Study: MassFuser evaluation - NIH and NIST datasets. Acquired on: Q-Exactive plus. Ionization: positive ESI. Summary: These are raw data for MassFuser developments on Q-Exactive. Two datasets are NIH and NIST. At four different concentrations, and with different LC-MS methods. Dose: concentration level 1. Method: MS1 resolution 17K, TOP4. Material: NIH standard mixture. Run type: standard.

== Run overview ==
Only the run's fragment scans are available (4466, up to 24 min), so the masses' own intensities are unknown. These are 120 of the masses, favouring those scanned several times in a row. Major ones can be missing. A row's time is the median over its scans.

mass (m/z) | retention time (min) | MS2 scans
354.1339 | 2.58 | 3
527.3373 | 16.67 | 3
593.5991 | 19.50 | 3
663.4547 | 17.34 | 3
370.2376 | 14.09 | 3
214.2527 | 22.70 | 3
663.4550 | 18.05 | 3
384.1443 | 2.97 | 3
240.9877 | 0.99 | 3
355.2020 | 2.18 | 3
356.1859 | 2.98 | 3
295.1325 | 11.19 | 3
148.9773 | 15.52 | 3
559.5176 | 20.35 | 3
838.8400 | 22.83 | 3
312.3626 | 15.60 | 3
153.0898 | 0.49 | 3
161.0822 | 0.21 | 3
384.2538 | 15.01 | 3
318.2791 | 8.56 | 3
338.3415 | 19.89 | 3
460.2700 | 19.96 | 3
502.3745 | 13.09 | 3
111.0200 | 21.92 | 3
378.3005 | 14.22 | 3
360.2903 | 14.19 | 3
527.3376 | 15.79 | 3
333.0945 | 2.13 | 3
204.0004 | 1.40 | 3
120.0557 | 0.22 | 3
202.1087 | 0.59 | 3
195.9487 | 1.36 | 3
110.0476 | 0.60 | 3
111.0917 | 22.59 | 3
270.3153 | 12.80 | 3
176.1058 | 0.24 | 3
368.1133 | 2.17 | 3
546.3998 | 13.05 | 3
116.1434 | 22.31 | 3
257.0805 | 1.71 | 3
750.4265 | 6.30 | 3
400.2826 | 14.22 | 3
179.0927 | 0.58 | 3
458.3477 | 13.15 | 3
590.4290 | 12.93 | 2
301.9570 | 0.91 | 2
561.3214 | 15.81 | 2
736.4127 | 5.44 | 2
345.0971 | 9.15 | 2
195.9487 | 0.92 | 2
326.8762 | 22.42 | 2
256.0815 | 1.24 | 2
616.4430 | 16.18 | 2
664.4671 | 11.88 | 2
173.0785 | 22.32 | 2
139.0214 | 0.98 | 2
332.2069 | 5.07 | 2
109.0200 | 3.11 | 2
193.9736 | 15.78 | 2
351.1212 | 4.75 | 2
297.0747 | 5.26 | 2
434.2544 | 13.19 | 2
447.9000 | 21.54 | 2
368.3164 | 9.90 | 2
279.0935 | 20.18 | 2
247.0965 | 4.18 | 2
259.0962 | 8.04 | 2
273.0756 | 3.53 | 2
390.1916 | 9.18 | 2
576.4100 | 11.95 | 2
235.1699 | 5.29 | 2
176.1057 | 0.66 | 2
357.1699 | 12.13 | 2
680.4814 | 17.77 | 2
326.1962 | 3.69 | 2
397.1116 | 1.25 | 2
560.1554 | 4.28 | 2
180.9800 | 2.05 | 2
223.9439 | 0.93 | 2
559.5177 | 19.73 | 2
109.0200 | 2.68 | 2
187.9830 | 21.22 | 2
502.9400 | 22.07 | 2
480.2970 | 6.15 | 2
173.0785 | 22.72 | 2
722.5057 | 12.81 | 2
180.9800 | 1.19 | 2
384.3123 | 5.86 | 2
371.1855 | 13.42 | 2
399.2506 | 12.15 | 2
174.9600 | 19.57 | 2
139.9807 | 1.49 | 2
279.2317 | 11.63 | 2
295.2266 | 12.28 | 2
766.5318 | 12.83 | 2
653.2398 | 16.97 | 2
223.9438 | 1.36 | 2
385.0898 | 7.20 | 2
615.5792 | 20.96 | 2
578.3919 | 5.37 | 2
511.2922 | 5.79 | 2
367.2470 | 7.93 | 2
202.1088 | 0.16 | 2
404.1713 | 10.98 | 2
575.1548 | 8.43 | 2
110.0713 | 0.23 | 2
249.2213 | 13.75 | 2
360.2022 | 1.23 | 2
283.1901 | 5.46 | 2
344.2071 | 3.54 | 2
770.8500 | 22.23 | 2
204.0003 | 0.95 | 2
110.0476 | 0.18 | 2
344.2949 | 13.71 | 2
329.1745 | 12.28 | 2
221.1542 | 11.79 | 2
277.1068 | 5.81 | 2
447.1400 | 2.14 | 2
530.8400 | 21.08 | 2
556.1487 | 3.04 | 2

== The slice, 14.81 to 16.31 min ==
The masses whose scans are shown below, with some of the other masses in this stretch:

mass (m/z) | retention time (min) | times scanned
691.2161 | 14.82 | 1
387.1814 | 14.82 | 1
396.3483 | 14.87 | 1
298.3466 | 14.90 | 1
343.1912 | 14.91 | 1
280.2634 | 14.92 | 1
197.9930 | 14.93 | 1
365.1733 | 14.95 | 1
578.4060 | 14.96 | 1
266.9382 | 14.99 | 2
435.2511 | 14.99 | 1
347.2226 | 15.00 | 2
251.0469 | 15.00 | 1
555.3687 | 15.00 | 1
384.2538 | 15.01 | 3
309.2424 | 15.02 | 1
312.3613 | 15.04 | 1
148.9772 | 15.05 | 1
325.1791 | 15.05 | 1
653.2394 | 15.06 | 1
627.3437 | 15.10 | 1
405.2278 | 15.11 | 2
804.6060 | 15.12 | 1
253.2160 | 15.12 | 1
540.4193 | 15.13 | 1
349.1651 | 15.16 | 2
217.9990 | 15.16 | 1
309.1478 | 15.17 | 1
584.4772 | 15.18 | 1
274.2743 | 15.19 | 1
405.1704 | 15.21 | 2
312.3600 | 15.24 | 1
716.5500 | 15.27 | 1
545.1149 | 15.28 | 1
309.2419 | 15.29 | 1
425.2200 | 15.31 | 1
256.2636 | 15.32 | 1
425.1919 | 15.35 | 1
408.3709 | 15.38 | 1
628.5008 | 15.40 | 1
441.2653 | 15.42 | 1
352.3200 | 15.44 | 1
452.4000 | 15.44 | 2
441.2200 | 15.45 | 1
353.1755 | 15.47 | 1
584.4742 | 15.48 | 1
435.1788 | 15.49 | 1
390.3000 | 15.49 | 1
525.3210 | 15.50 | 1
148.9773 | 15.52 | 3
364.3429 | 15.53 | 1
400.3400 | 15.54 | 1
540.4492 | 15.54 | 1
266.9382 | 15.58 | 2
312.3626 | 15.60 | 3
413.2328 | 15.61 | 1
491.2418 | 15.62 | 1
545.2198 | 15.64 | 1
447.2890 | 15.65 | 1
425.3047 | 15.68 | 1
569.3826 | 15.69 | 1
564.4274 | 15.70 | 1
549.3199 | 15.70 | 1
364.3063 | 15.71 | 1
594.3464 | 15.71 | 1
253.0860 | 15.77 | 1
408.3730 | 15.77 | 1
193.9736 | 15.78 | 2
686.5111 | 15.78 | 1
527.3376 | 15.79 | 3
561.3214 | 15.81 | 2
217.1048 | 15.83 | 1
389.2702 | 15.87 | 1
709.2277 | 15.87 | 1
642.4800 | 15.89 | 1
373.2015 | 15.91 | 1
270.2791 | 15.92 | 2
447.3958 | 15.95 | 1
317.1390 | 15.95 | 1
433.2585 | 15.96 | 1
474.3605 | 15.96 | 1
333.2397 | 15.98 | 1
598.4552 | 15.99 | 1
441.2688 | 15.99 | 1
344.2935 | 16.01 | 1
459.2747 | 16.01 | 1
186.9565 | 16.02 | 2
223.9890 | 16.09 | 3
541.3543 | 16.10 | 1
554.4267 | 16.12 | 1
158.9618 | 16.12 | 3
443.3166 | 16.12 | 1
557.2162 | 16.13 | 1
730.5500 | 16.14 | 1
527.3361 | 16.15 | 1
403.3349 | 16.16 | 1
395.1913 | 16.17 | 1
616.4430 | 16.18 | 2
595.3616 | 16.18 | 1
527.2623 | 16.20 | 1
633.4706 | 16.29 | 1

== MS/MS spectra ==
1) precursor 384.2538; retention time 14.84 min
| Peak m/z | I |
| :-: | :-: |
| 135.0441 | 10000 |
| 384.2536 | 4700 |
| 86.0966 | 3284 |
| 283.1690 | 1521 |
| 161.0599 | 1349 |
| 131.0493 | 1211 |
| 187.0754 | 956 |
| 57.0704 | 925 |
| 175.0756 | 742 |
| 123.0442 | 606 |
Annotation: C24H33NO3, seen as [M+H]+. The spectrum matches guineensine, CC(C)CNC(=O)C=CC=CCCCCCCC=Cc1ccc2c(c1)OCO2 (MSI level 2). Chain, branch and double-bond positions are not determined. Compound class: Organoheterocyclic compounds / Benzodioxoles.
Peak formulas, by exact mass: m/z 384.2536 C24H34NO3+ precursor; m/z 283.1690 C19H23O2+; m/z 187.0754 C12H11O2+; m/z 175.0756 C11H11O2+; m/z 161.0599 C10H9O2+; m/z 135.0441 C8H7O2+; m/z 131.0493 C9H7O+; m/z 123.0442 C7H7O2+; m/z 86.0966 C5H12N+; m/z 57.0704 C4H9+

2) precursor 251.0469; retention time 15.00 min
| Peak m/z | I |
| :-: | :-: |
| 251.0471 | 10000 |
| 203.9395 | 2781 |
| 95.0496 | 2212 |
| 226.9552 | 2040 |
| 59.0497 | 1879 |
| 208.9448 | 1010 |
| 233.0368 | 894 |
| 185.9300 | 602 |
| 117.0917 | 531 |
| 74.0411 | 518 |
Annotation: Reads as inorganic or metal-containing ion. (p = 0.80)

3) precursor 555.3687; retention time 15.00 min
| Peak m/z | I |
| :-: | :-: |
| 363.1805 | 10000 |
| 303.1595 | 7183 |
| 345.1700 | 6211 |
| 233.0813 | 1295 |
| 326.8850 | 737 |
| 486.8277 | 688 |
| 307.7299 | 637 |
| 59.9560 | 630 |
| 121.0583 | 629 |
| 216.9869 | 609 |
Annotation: Likely formula C34H50O6 ([M+H]+, ion C34H51O6+). (p = 0.84). Class: Benzopyrans.
Peak formulas, by exact mass: m/z 363.1805 C20H27O6+; m/z 345.1700 C20H25O5+; m/z 303.1595 C18H23O4+; m/z 233.0813 C13H13O4+
Possible structures for C34H50O6 [M+H]+ (probability): C=C(C)C(CC=C(C)C)CC1(CC=C(C)C)C(=O)C(C(CCC)CC(=O)OC)=C(OC)C2=C1OC(C)C(C)C2=O, p=0.06; C=C(C)C1CC(CC2(CC=C(C)C)C(=O)C3=C(OC(C)C(C)C3=O)C(C(CCCCC)CC(=O)O)=C2O)C1(C)C, p=0.05; C=C(C)CCC(CC1(CC=C(C)C)C(=O)C(C(CCC)CC(=O)OC)=C2OC(C)C(C)C(=O)C2=C1OC)C(=C)C, p=0.04; C=C(C)C1CC(CC2(CC=C(C)C)C(=O)C(C(CCC)CC(=O)OC)=C3OC(C)C(C)C(=O)C3=C2OC)C1(C)C, p=0.03; none of these, p=0.82

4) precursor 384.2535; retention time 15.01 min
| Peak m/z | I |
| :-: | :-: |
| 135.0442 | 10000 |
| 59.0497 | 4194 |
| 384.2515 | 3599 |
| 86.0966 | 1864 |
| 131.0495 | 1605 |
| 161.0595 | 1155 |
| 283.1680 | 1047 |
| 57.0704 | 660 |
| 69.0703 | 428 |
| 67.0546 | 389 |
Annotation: [M+H]+ of C24H33NO3. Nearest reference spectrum guineensine, CC(C)CNC(=O)C=CC=CCCCCCCC=Cc1ccc2c(c1)OCO2; the fit is partial, so an isomer is as likely. Chain, branch and double-bond positions are not determined. Class: Organoheterocyclic compounds > Benzodioxoles.
Peak formulas, by exact mass: m/z 384.2515 C24H34NO3+ precursor; m/z 161.0595 C10H9O2+; m/z 135.0442 C8H7O2+; m/z 131.0495 C9H7O+; m/z 86.0966 C5H12N+; m/z 67.0546 C5H7+; m/z 57.0704 C4H9+

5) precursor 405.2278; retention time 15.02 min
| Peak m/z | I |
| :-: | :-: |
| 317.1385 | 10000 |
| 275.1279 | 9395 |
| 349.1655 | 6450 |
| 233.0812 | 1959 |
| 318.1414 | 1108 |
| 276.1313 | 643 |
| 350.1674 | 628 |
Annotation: Likely formula C23H32O6 ([M+H]+, ion C23H33O6+). (p = 0.99). Class: Benzopyrans.
Peak formulas, by exact mass: m/z 349.1655 C19H25O6+ loss of C4H8; m/z 317.1385 C18H21O5+ loss of C5H12O; m/z 275.1279 C16H19O4+; m/z 233.0812 C13H13O4+
Possible structures for C23H32O6 [M+H]+ (probability): CCCC(CC(=O)OC)c1c(O)c(CC=C(C)C)c(O)c2c1OC(C)C(C)C2=O, p=0.16; CCCC(CC(=O)OC)c1c2c(c(O)c3c1OC(C)C(C)C3=O)CCC(C)(C)O2, p=0.08; none of these, p=0.76

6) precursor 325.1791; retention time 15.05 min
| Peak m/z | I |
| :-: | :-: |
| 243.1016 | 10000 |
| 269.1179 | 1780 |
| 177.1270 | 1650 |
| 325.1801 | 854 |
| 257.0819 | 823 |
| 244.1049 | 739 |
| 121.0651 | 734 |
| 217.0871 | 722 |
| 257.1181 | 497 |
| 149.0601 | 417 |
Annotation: Tentative composition C21H25O3+. (p = 0.76).
Peak formulas, by exact mass: m/z 325.1801 C21H25O3+ precursor; m/z 269.1179 C17H17O3+ loss of C4H8; m/z 257.1181 C16H17O3+ loss of C5H8; m/z 243.1016 C15H15O3+ loss of C6H10; m/z 217.0871 C13H13O3+; m/z 177.1270 C12H17O+; m/z 149.0601 C9H9O2+; m/z 121.0651 C8H9O+

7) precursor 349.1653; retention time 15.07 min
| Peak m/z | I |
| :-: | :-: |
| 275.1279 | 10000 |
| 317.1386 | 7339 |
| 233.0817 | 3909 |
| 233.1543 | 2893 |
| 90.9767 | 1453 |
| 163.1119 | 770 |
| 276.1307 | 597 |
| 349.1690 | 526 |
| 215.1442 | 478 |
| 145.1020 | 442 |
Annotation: The ion is C19H25O6+. May be an in-source fragment. (p = 0.99).
Peak formulas, by exact mass: m/z 349.1690 C19H25O6+ precursor; m/z 317.1386 C18H21O5+ loss of CH4O; m/z 275.1279 C16H19O4+ loss of C3H6O2; m/z 233.1543 C15H21O2+; m/z 233.0817 C13H13O4+; m/z 215.1442 C15H19O+; m/z 163.1119 C11H15O+; m/z 145.1020 C11H13+

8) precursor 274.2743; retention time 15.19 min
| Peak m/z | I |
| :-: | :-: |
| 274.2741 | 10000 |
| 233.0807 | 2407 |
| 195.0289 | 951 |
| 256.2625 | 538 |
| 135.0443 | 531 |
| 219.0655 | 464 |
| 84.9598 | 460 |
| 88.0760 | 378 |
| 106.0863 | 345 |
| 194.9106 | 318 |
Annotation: The ion is C16H36NO2+.

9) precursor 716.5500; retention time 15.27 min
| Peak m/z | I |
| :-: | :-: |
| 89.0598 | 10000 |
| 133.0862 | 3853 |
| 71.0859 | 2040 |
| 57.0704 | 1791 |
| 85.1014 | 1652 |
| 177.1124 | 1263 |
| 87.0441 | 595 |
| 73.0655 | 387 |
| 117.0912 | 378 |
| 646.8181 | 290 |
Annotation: Tentatively CCCCCCCCCCCCCCOCCOCCOCCOCCOCCOCCOCCOCCOCCOCCOCCO or a related isomer (C36H74O12, [M+NH4]+). (p = 0.57). Class: Organooxygen compounds.
Peak formulas, by exact mass: m/z 177.1124 C8H17O4+; m/z 133.0862 C6H13O3+; m/z 89.0598 C4H9O2+; m/z 87.0441 C4H7O2+; m/z 85.1014 C6H13+; m/z 71.0859 C5H11+; m/z 57.0704 C4H9+

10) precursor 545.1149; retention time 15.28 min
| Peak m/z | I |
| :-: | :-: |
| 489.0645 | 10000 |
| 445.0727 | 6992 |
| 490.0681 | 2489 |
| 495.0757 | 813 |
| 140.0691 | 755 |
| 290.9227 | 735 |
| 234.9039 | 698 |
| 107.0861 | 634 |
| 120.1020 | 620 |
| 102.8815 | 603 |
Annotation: By mass alone: 120.1020 C5H14NO2+, 107.0861 C8H11+.

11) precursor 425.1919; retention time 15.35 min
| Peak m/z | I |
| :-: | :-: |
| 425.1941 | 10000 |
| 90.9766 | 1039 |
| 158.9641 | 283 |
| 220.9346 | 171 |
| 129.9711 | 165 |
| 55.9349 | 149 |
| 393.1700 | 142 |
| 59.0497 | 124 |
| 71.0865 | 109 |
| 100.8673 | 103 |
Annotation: The ion is C23H30NaO6+. Another ion of the same compound would help confirm this.

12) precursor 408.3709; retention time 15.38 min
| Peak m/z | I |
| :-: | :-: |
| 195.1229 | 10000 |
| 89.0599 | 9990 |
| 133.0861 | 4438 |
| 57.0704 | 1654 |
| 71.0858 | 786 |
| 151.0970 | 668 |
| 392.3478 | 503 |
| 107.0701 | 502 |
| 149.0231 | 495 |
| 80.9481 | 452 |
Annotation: Likely formula C22H46O5 ([M+NH4]+, ion C22H50NO5+). (p = 0.83). Class: Organooxygen compounds.
Peak formulas, by exact mass: m/z 195.1229 C8H19O5+; m/z 151.0970 C6H15O4+; m/z 107.0701 C4H11O3+; m/z 71.0858 C5H11+; m/z 57.0704 C4H9+
Possible structures for C22H46O5 [M+NH4]+ (probability): 2-[2-[2-(2-tetradecoxyethoxy)ethoxy]ethoxy]ethanol, CCCCCCCCCCCCCCOCCOCCOCCOCCO, p=0.30; CCCCCCCCCCCCC(C)OCCOCCOCCOCCO (in silico), p=0.03; none of these, p=0.67

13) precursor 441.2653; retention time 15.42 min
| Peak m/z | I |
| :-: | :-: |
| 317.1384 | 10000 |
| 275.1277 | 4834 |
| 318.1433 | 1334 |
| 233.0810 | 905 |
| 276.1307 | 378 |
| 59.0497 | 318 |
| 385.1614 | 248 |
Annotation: Formula candidates: C27H37O5+, score 0.25.

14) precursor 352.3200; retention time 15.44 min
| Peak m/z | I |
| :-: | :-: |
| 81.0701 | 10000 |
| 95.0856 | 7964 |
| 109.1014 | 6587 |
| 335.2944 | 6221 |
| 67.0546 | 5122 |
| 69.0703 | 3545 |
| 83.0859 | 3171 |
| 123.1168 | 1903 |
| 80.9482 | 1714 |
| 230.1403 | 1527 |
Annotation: Likely formula C22H38O2 ([M+NH4]+, ion C22H42NO2+). (p = 0.89). Class: Fatty Acyls.
Peak formulas, by exact mass: m/z 335.2944 C22H39O2+ loss of NH3; m/z 123.1168 C9H15+; m/z 109.1014 C8H13+; m/z 95.0856 C7H11+; m/z 83.0859 C6H11+; m/z 81.0701 C6H9+; m/z 69.0703 C5H9+; m/z 67.0546 C5H7+

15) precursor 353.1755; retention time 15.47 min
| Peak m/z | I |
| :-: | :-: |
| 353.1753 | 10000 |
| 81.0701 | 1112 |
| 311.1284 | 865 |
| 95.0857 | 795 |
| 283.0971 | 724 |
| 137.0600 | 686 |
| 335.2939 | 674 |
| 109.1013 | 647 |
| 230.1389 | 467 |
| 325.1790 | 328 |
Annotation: Mass differences fit C3H6 to 311.1284. Formula candidates: C22H25O4+, score 0.67. Assuming C22H25O4+: assigned ions: 325.1790 C21H25O3+, 311.1284 C19H19O4+, 283.0971 C17H15O4+, 137.0600 C8H9O2+, 109.1013 C8H13+, 95.0857 C7H11+, 81.0701 C6H9+.

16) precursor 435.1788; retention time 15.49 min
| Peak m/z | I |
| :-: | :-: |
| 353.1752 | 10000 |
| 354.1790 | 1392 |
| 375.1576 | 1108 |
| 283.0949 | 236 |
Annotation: Mass differences fit C2H4O2 to 375.1576. Formula candidates: C18H31N2O8S+, score 0.12.

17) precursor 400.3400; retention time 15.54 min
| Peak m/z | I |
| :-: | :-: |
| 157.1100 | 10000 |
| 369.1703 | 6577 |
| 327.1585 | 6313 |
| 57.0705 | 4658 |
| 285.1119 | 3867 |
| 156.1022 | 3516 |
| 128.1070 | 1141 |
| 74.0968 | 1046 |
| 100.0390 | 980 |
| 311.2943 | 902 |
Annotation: By mass alone: 156.1022 C8H14NO2+, 128.1070 C7H14NO+, 100.0390 C4H6NO2+, 74.0968 C4H12N+, 57.0705 C4H9+.

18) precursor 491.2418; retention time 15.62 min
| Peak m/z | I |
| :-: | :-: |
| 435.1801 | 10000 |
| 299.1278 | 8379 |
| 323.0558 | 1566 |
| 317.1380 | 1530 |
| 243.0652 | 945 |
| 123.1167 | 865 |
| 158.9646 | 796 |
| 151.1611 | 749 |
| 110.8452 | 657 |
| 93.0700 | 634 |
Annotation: Likely formula C30H34O6 ([M+H]+, ion C30H35O6+). (p = 0.89).
Peak formulas, by exact mass: m/z 435.1801 C26H27O6+ loss of C4H8; m/z 323.0558 C18H11O6+; m/z 317.1380 C18H21O5+; m/z 299.1278 C18H19O4+; m/z 243.0652 C14H11O4+; m/z 123.1167 C9H15+; m/z 93.0700 C7H9+

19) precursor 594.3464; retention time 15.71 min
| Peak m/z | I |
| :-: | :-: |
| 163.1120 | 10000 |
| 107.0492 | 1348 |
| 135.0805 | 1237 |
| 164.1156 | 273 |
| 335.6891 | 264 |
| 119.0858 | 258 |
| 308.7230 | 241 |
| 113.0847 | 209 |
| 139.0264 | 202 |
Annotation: By mass alone: 163.1120 C11H15O+, 135.0805 C9H11O+, 107.0492 C7H7O+.

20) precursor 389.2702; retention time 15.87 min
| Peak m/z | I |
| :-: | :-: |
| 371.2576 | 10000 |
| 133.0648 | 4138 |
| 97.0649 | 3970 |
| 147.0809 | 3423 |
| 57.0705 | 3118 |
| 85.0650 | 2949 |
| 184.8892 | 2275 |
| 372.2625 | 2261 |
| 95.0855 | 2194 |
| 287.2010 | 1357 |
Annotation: Tentative composition C24H37O4+. A better scan would help confirm this. (p = 0.82).
Peak formulas, by exact mass: m/z 371.2576 C24H35O3+ loss of H2O; m/z 287.2010 C19H27O2+; m/z 147.0809 C10H11O+; m/z 133.0648 C9H9O+; m/z 97.0649 C6H9O+; m/z 95.0855 C7H11+; m/z 85.0650 C5H9O+; m/z 57.0705 C4H9+

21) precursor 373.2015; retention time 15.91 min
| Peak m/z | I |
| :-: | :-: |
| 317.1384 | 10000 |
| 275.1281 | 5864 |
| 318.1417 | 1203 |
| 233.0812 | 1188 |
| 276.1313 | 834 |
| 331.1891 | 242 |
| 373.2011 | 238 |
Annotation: Likely formula C22H28O5 ([M+H]+, ion C22H29O5+). (p = 1.00). Class: Coumarins and derivatives.
Peak formulas, by exact mass: m/z 373.2011 C22H29O5+ precursor; m/z 317.1384 C18H21O5+ loss of C4H8; m/z 275.1281 C16H19O4+ loss of C6H10O; m/z 233.0812 C13H13O4+
Possible structures for C22H28O5 [M+H]+ (probability): Mammea B/BA, CCCc1cc(=O)oc2c(C(=O)CC(C)C)c(O)c(CC=C(C)C)c(O)c12, p=0.20; Dihydrocostatolide, CCCc1cc(=O)oc2c3c(c4c(c12)OC(C)(C)CC4)OC(C)C(C)C3O, p=0.09; Isomammein, CCCc1cc(=O)oc2c(CC=C(C)C)c(O)c(C(=O)CC(C)C)c(O)c12, p=0.08; CCCC1CC(=O)Oc2c(CC=C(C)C)c(O)c3c(c21)OC(C)C(C)C3=O, p=0.04; none of these, p=0.59

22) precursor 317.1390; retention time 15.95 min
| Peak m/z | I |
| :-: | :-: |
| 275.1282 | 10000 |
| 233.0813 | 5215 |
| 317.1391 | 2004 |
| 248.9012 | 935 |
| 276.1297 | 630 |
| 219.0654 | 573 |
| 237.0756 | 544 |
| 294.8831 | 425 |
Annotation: Likely formula C18H20O5 ([M+H]+, ion C18H21O5+). (p = 0.93).
Peak formulas, by exact mass: m/z 317.1391 C18H21O5+ precursor; m/z 275.1282 C16H19O4+ loss of C2H2O; m/z 237.0756 C12H13O5+ loss of C6H8; m/z 233.0813 C13H13O4+ loss of C5H8O; m/z 219.0654 C12H11O4+ loss of C6H10O

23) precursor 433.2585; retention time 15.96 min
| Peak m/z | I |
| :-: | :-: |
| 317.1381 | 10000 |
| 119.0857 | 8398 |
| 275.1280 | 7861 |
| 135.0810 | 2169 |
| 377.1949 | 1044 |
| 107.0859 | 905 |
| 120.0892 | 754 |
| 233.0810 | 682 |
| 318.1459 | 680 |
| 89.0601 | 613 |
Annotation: Formula C25H36O6 ([M+H]+), rings plus double bonds: 8. No structure assigned.
Peak formulas, by exact mass: m/z 377.1949 C21H29O6+ loss of C4H8; m/z 317.1381 C18H21O5+; m/z 275.1280 C16H19O4+; m/z 233.0810 C13H13O4+; m/z 135.0810 C9H11O+; m/z 119.0857 C9H11+; m/z 107.0859 C8H11+

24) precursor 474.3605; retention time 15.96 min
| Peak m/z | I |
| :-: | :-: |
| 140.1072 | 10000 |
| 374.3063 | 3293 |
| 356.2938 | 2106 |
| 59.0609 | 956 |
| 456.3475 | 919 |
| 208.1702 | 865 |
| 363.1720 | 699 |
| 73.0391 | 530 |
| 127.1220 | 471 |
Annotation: By mass alone: 140.1072 C8H14NO+, 73.0391 C2H5N2O+, 59.0609 C2H7N2+.

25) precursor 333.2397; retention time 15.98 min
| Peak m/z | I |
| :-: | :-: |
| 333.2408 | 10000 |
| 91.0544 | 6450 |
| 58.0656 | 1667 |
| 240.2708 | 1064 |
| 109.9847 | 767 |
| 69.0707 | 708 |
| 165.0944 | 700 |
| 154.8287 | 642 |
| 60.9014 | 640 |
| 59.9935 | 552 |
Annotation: By mass alone: 91.0544 C7H7+, 69.0707 C5H9+, 58.0656 C3H8N+. Formula candidates: C16H33N2O5+, score 0.11.

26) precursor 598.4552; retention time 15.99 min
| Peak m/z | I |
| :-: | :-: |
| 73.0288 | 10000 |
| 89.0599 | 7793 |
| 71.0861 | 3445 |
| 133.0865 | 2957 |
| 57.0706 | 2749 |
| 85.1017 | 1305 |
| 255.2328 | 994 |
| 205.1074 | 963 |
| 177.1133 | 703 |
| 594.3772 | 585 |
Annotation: Tentative composition C30H64NO10+. (p = 0.60).
Peak formulas, by exact mass: m/z 255.2328 C16H31O2+; m/z 205.1074 C9H17O5+; m/z 177.1133 C8H17O4+; m/z 133.0865 C6H13O3+; m/z 89.0599 C4H9O2+; m/z 85.1017 C6H13+; m/z 73.0288 C3H5O2+; m/z 71.0861 C5H11+; m/z 57.0706 C4H9+
Possible structures for C30H60O10 [M+NH4]+ (probability): CCCCCCCCCCCCCC(=O)OCCOCCOCCOCCOCCOCCOCCOCCO, p=0.16; CCCCCCCCCCCCOCCOCCOCCOCCOCCOCCOCCOCCOC(C)=O, p=0.03; none of these, p=0.81

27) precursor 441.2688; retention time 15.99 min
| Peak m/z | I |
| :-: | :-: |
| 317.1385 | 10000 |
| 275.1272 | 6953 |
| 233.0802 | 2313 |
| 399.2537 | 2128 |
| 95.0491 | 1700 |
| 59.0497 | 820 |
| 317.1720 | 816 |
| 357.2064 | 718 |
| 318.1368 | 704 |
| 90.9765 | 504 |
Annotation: By mass alone: 95.0491 C6H7O+, 59.0497 C3H7O+.

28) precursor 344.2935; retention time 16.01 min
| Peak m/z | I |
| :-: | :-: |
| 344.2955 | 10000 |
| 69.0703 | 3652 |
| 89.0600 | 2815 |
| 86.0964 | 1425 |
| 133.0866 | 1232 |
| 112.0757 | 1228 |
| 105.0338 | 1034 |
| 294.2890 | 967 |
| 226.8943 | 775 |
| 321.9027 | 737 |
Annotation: A weak lead: FA 18:4 amide of piperidine, C23H37NO, [M+H]+. A better scan would help confirm this. (p = 0.63).
Peak formulas, by exact mass: m/z 344.2955 C23H38NO+ precursor; m/z 112.0757 C6H10NO+; m/z 105.0338 C7H5O+; m/z 86.0964 C5H12N+; m/z 69.0703 C5H9+

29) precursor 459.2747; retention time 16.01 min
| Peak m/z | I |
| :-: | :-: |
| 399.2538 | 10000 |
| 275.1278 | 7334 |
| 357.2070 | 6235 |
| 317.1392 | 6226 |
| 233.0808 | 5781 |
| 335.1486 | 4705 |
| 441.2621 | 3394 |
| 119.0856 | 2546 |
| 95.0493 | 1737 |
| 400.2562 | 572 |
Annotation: The ion is C27H39O6+. (p = 0.96).
Peak formulas, by exact mass: m/z 441.2621 C27H37O5+ loss of H2O; m/z 399.2538 C25H35O4+ loss of C2H4O2; m/z 357.2070 C22H29O4+; m/z 335.1486 C18H23O6+; m/z 317.1392 C18H21O5+; m/z 275.1278 C16H19O4+; m/z 233.0808 C13H13O4+; m/z 119.0856 C9H11+; m/z 95.0493 C6H7O+

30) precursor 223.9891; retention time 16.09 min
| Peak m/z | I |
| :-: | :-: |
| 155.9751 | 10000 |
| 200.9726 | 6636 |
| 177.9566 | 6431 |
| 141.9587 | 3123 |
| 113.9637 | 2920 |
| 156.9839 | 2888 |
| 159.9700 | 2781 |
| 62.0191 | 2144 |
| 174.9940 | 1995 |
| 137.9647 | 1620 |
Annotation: Reads as inorganic or metal-containing ion. (p = 0.80)

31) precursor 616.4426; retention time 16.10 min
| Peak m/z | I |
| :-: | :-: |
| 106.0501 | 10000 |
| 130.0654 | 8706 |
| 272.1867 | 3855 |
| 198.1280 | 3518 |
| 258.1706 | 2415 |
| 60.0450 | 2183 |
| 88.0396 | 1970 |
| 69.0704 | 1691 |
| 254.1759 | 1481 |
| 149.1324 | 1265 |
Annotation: Likely formula C33H61NO9 ([M+H]+, ion C33H62NO9+). (p = 0.90). Class: Carboxylic acids and derivatives. A better scan would help confirm this.
Peak formulas, by exact mass: m/z 272.1867 C14H26NO4+; m/z 258.1706 C13H24NO4+; m/z 254.1759 C14H24NO3+; m/z 198.1280 C14H16N+; m/z 149.1324 C11H17+; m/z 130.0654 C9H8N+; m/z 106.0501 C3H8NO3+; m/z 88.0396 C3H6NO2+; m/z 69.0704 C5H9+; m/z 60.0450 C2H6NO+
Possible structures for C33H61NO9 [M+H]+ (probability): CC(C)CCCCC(O)CC(=O)OC(CCCCC(C)C)CC(=O)OC(CCCCC(C)C)CC(=O)NC(CO)C(=O)O (in silico), p=0.16; CCCCCCCC(O)CC(=O)OC(CCCCCCC)CC(=O)OC(CCCCCCC)CC(=O)NC(CO)C(=O)O (in silico), p=0.05; none of these, p=0.79

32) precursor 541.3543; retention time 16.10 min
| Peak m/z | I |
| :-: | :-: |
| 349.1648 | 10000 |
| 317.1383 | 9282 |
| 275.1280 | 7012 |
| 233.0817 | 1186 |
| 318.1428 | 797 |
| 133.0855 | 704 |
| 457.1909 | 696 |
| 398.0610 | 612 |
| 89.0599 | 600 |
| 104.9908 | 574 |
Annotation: Likely formula C33H48O6 ([M+H]+, ion C33H49O6+). (p = 0.98).
Peak formulas, by exact mass: m/z 349.1648 C19H25O6+; m/z 317.1383 C18H21O5+; m/z 275.1280 C16H19O4+; m/z 233.0817 C13H13O4+
Possible structures for C33H48O6 [M+H]+ (probability): C=C(C)C(CC=C(C)C)CC1(CC=C(C)C)C(=O)C(C(CCC)CC(=O)OC)=C(O)C2=C1OC(C)C(C)C2=O, p=0.09; C=C(C)C1CC(CC2(CC=C(C)C)C(=O)C(C(CCC)CC(=O)OC)=C3OC(C)C(C)C(=O)C3=C2O)C1(C)C (in silico), p=0.03; C=C(C)CCC(CC1(CC=C(C)C)C(=O)C(C(CCC)CC(=O)OC)=C2OC(C)C(C)C(=O)C2=C1O)C(=C)C (in silico), p=0.03; none of these, p=0.85

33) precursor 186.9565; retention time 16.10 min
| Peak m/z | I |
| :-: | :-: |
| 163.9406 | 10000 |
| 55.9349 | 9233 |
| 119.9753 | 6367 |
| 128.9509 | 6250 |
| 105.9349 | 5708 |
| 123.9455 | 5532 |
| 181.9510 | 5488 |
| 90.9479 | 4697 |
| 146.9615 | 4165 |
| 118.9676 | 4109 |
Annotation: Reads as inorganic or metal-containing ion. (p = 0.80)

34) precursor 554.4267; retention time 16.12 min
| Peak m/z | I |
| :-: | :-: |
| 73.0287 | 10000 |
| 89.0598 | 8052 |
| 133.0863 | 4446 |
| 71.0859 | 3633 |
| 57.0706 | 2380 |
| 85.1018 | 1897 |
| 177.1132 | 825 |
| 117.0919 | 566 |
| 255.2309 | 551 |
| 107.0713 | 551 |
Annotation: Likely formula C28H56O9 ([M+NH4]+, ion C28H60NO9+). (p = 0.98).
Peak formulas, by exact mass: m/z 255.2309 C16H31O2+; m/z 177.1132 C8H17O4+; m/z 133.0863 C6H13O3+; m/z 117.0919 C6H13O2+; m/z 107.0713 C4H11O3+; m/z 89.0598 C4H9O2+; m/z 85.1018 C6H13+; m/z 73.0287 C3H5O2+; m/z 71.0859 C5H11+; m/z 57.0706 C4H9+
Possible structures for C28H56O9 [M+NH4]+ (probability): CCCCCCCCCCCCCC(=O)OCCOCCOCCOCCOCCOCCOCCO, p=0.25; none of these, p=0.75

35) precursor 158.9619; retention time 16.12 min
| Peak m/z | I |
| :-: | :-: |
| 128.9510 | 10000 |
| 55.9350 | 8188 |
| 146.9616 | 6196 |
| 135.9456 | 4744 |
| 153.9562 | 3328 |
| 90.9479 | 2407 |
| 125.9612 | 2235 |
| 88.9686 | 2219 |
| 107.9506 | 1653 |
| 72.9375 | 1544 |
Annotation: Reads as salt cluster ion. (p = 0.80)

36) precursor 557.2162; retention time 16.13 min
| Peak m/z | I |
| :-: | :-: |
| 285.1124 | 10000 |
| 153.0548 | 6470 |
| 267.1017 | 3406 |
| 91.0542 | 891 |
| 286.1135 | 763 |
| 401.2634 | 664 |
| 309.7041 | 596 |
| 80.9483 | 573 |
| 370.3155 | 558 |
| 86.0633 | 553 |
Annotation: Likely formula C33H32O8 ([M+H]+, ion C33H33O8+). (p = 0.92).
Peak formulas, by exact mass: m/z 285.1124 C17H17O4+; m/z 267.1017 C17H15O3+; m/z 153.0548 C8H9O3+; m/z 91.0542 C7H7+
Possible structures for C33H32O8 [M+H]+ (probability): Piperaduncin c, COc1cc(O)c(C(=O)CCc2ccccc2)c(O)c1Cc1c(OC)cc(O)c(C(=O)CCc2ccccc2)c1O, p=0.46; none of these, p=0.54

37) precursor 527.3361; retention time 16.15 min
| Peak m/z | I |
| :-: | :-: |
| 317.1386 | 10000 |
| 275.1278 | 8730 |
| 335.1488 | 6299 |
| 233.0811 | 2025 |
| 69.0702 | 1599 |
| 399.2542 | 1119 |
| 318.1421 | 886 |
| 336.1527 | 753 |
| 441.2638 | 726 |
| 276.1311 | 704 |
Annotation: Tentatively C=C(C)C(CC=C(C)C)CC1(CC=C(C)C)C(=O)C2=C(OC(C)C(C)C2=O)C(C(CCC)CC(=O)O)=C1O or a related isomer (C32H46O6, [M+H]+). (p = 0.51).
Peak formulas, by exact mass: m/z 441.2638 C27H37O5+ loss of C5H10O; m/z 399.2542 C25H35O4+; m/z 335.1488 C18H23O6+; m/z 317.1386 C18H21O5+; m/z 275.1278 C16H19O4+; m/z 233.0811 C13H13O4+; m/z 69.0702 C5H9+
Possible structures for C32H46O6 [M+H]+ (probability): C=C(C)C(CC=C(C)C)CC1(CC=C(C)C)C(=O)C2=C(OC(C)C(C)C2=O)C(C(CCC)CC(=O)O)=C1O, p=0.43; Inophylloidic acid, C=C(C)CCC1(CC2CC(C(=C)C)C2(C)C)C(=O)C(C(CCC)CC(=O)O)=C2OC(C)C(C)C(=O)C2=C1O, p=0.14; C=C(C)CCC(CC1(CC=C(C)C)C(=O)C(C(CCC)CC(=O)O)=C(O)C2=C1OC(C)C(C)C2=O)C(=C)C, p=0.12; none of these, p=0.31

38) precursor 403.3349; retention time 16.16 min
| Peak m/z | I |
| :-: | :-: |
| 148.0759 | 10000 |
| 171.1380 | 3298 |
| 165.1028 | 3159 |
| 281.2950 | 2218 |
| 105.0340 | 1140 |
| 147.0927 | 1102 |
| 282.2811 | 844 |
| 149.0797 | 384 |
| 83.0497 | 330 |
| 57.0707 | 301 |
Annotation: Likely formula C25H42N2O2 ([M+H]+, ion C25H43N2O2+). (p = 0.98). Class: Benzene and substituted derivatives.
Peak formulas, by exact mass: m/z 281.2950 C18H37N2+; m/z 171.1380 C10H19O2+; m/z 165.1028 C9H13N2O+; m/z 148.0759 C9H10NO+; m/z 147.0927 C9H11N2+; m/z 105.0340 C7H5O+

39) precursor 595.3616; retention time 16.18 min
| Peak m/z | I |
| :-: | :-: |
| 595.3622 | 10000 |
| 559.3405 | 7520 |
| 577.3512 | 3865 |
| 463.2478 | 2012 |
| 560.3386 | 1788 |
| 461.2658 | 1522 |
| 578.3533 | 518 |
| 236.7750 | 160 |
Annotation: Tentative composition C34H52NaO7+. (p = 0.80).
Peak formulas, by exact mass: m/z 595.3622 C34H52NaO7+ precursor; m/z 577.3512 C34H50NaO6+ loss of H2O; m/z 463.2478 C27H36NaO5+; m/z 461.2658 C28H38NaO4+

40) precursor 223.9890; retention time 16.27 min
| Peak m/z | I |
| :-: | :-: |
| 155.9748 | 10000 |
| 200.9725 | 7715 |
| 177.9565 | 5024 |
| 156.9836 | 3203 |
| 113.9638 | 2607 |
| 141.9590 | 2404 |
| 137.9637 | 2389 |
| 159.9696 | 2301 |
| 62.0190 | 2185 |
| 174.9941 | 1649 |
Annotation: Reads as inorganic or metal-containing ion. (p = 0.80)

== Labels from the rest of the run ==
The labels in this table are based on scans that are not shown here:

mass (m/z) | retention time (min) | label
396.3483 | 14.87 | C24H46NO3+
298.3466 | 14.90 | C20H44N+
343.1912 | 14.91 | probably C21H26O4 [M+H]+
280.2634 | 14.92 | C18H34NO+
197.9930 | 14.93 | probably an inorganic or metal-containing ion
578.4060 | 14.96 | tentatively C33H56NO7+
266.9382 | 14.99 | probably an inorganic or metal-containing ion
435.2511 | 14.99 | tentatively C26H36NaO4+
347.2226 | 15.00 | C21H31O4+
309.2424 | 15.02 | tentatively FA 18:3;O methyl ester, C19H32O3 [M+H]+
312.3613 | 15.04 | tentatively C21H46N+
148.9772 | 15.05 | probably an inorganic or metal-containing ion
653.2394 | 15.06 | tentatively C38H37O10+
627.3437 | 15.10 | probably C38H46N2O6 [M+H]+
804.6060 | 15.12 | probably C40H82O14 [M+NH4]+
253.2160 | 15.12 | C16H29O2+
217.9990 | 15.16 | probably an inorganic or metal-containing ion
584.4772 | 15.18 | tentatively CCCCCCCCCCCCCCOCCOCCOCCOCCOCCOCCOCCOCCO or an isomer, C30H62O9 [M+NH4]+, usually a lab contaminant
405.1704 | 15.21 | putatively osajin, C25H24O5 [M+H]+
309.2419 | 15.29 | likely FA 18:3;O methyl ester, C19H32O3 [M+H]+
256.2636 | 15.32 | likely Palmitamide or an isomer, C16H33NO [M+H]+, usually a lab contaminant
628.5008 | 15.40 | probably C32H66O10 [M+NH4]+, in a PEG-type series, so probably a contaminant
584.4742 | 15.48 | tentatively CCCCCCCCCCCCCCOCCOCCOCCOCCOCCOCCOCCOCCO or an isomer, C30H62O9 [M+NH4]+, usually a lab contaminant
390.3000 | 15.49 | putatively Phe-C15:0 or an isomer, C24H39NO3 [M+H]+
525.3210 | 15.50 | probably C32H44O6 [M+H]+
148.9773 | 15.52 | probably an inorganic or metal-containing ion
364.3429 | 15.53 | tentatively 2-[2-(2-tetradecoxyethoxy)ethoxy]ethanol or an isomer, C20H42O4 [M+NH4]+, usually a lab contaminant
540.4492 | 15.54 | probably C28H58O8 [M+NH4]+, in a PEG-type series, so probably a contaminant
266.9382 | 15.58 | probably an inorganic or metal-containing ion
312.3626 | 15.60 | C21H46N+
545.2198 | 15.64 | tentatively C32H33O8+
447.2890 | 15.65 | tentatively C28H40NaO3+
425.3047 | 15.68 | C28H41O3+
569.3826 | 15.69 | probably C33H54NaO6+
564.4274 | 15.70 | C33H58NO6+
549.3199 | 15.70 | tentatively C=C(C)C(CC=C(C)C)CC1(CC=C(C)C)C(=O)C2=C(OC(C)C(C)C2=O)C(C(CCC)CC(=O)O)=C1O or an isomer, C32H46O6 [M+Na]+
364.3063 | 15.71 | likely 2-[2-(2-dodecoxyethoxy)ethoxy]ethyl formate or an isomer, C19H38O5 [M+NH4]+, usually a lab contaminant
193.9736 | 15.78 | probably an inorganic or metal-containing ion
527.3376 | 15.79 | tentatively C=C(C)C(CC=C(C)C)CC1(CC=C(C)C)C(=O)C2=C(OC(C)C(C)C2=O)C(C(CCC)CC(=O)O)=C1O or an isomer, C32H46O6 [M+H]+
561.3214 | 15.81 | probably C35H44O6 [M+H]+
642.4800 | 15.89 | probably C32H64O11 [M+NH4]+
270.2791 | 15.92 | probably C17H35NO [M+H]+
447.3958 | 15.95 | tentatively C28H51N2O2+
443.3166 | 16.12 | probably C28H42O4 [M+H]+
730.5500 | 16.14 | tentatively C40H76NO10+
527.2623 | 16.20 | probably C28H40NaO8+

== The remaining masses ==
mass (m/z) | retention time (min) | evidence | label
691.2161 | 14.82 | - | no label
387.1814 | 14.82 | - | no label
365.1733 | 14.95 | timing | probably [M+Na]+ of the molecule that gives 343.1912 (C21H26O4)
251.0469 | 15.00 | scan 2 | probably an inorganic or metal-containing ion
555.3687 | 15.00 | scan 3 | probably C34H50O6 [M+H]+
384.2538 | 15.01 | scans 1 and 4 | putatively guineensine or an isomer, C24H33NO3 [M+H]+
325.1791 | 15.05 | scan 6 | tentatively C21H25O3+
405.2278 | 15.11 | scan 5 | probably C23H32O6 [M+H]+
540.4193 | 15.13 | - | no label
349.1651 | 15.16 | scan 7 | C19H25O6+
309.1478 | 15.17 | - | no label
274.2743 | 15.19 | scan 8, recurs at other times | probably C16H36NO2+ (perhaps background, or a peak's tail)
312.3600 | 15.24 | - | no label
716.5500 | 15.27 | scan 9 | tentatively CCCCCCCCCCCCCCOCCOCCOCCOCCOCCOCCOCCOCCOCCOCCOCCO or an isomer, C36H74O12 [M+NH4]+, usually a lab contaminant
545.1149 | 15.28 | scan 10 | no label
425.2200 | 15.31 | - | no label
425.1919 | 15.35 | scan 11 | probably C23H30NaO6+
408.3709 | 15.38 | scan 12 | probably C22H46O5 [M+NH4]+
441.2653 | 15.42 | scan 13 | no label
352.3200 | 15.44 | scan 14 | probably C22H38O2 [M+NH4]+
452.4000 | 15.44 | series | likely an ethoxylated polymer, one of a series with steps of C2H4O
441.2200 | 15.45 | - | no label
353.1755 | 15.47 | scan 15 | no label
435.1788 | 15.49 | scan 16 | no label
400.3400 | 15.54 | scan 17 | no label
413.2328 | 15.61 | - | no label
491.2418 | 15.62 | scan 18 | probably C30H34O6 [M+H]+
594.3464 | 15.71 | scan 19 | no label
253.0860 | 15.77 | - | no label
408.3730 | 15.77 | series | likely an ethoxylated polymer, one of a series with steps of C2H4O
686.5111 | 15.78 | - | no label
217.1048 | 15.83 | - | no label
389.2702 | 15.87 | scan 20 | tentatively C24H37O4+
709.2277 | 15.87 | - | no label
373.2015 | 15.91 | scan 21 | probably C22H28O5 [M+H]+
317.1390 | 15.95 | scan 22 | probably C18H20O5 [M+H]+
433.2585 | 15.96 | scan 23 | probably C25H36O6 [M+H]+
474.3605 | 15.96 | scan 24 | no label
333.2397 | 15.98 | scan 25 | no label
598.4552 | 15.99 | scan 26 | tentatively C30H64NO10+
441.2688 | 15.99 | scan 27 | no label
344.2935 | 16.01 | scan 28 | tentatively FA 18:4 amide of piperidine, C23H37NO [M+H]+
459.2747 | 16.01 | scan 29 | C27H39O6+
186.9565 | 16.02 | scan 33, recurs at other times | probably an inorganic or metal-containing ion (perhaps background, or a peak's tail)
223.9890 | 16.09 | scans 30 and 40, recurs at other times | probably an inorganic or metal-containing ion (perhaps background, or a peak's tail)
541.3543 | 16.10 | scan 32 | probably C33H48O6 [M+H]+
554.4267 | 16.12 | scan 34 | probably C28H56O9 [M+NH4]+
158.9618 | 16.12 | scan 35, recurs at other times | probably a salt cluster ion (perhaps background, or a peak's tail)
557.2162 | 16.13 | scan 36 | probably C33H32O8 [M+H]+
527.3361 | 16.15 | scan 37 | tentatively C=C(C)C(CC=C(C)C)CC1(CC=C(C)C)C(=O)C2=C(OC(C)C(C)C2=O)C(C(CCC)CC(=O)O)=C1O or an isomer, C32H46O6 [M+H]+
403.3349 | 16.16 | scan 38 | probably C25H42N2O2 [M+H]+
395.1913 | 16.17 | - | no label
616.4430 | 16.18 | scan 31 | probably C33H61NO9 [M+H]+
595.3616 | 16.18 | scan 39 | tentatively C34H52NaO7+
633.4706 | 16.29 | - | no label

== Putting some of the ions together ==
- At 14.91 min, 2 masses probably come from one molecule, C21H26O4: 343.1912 [M+H]+ and 365.1733 [M+Na]+.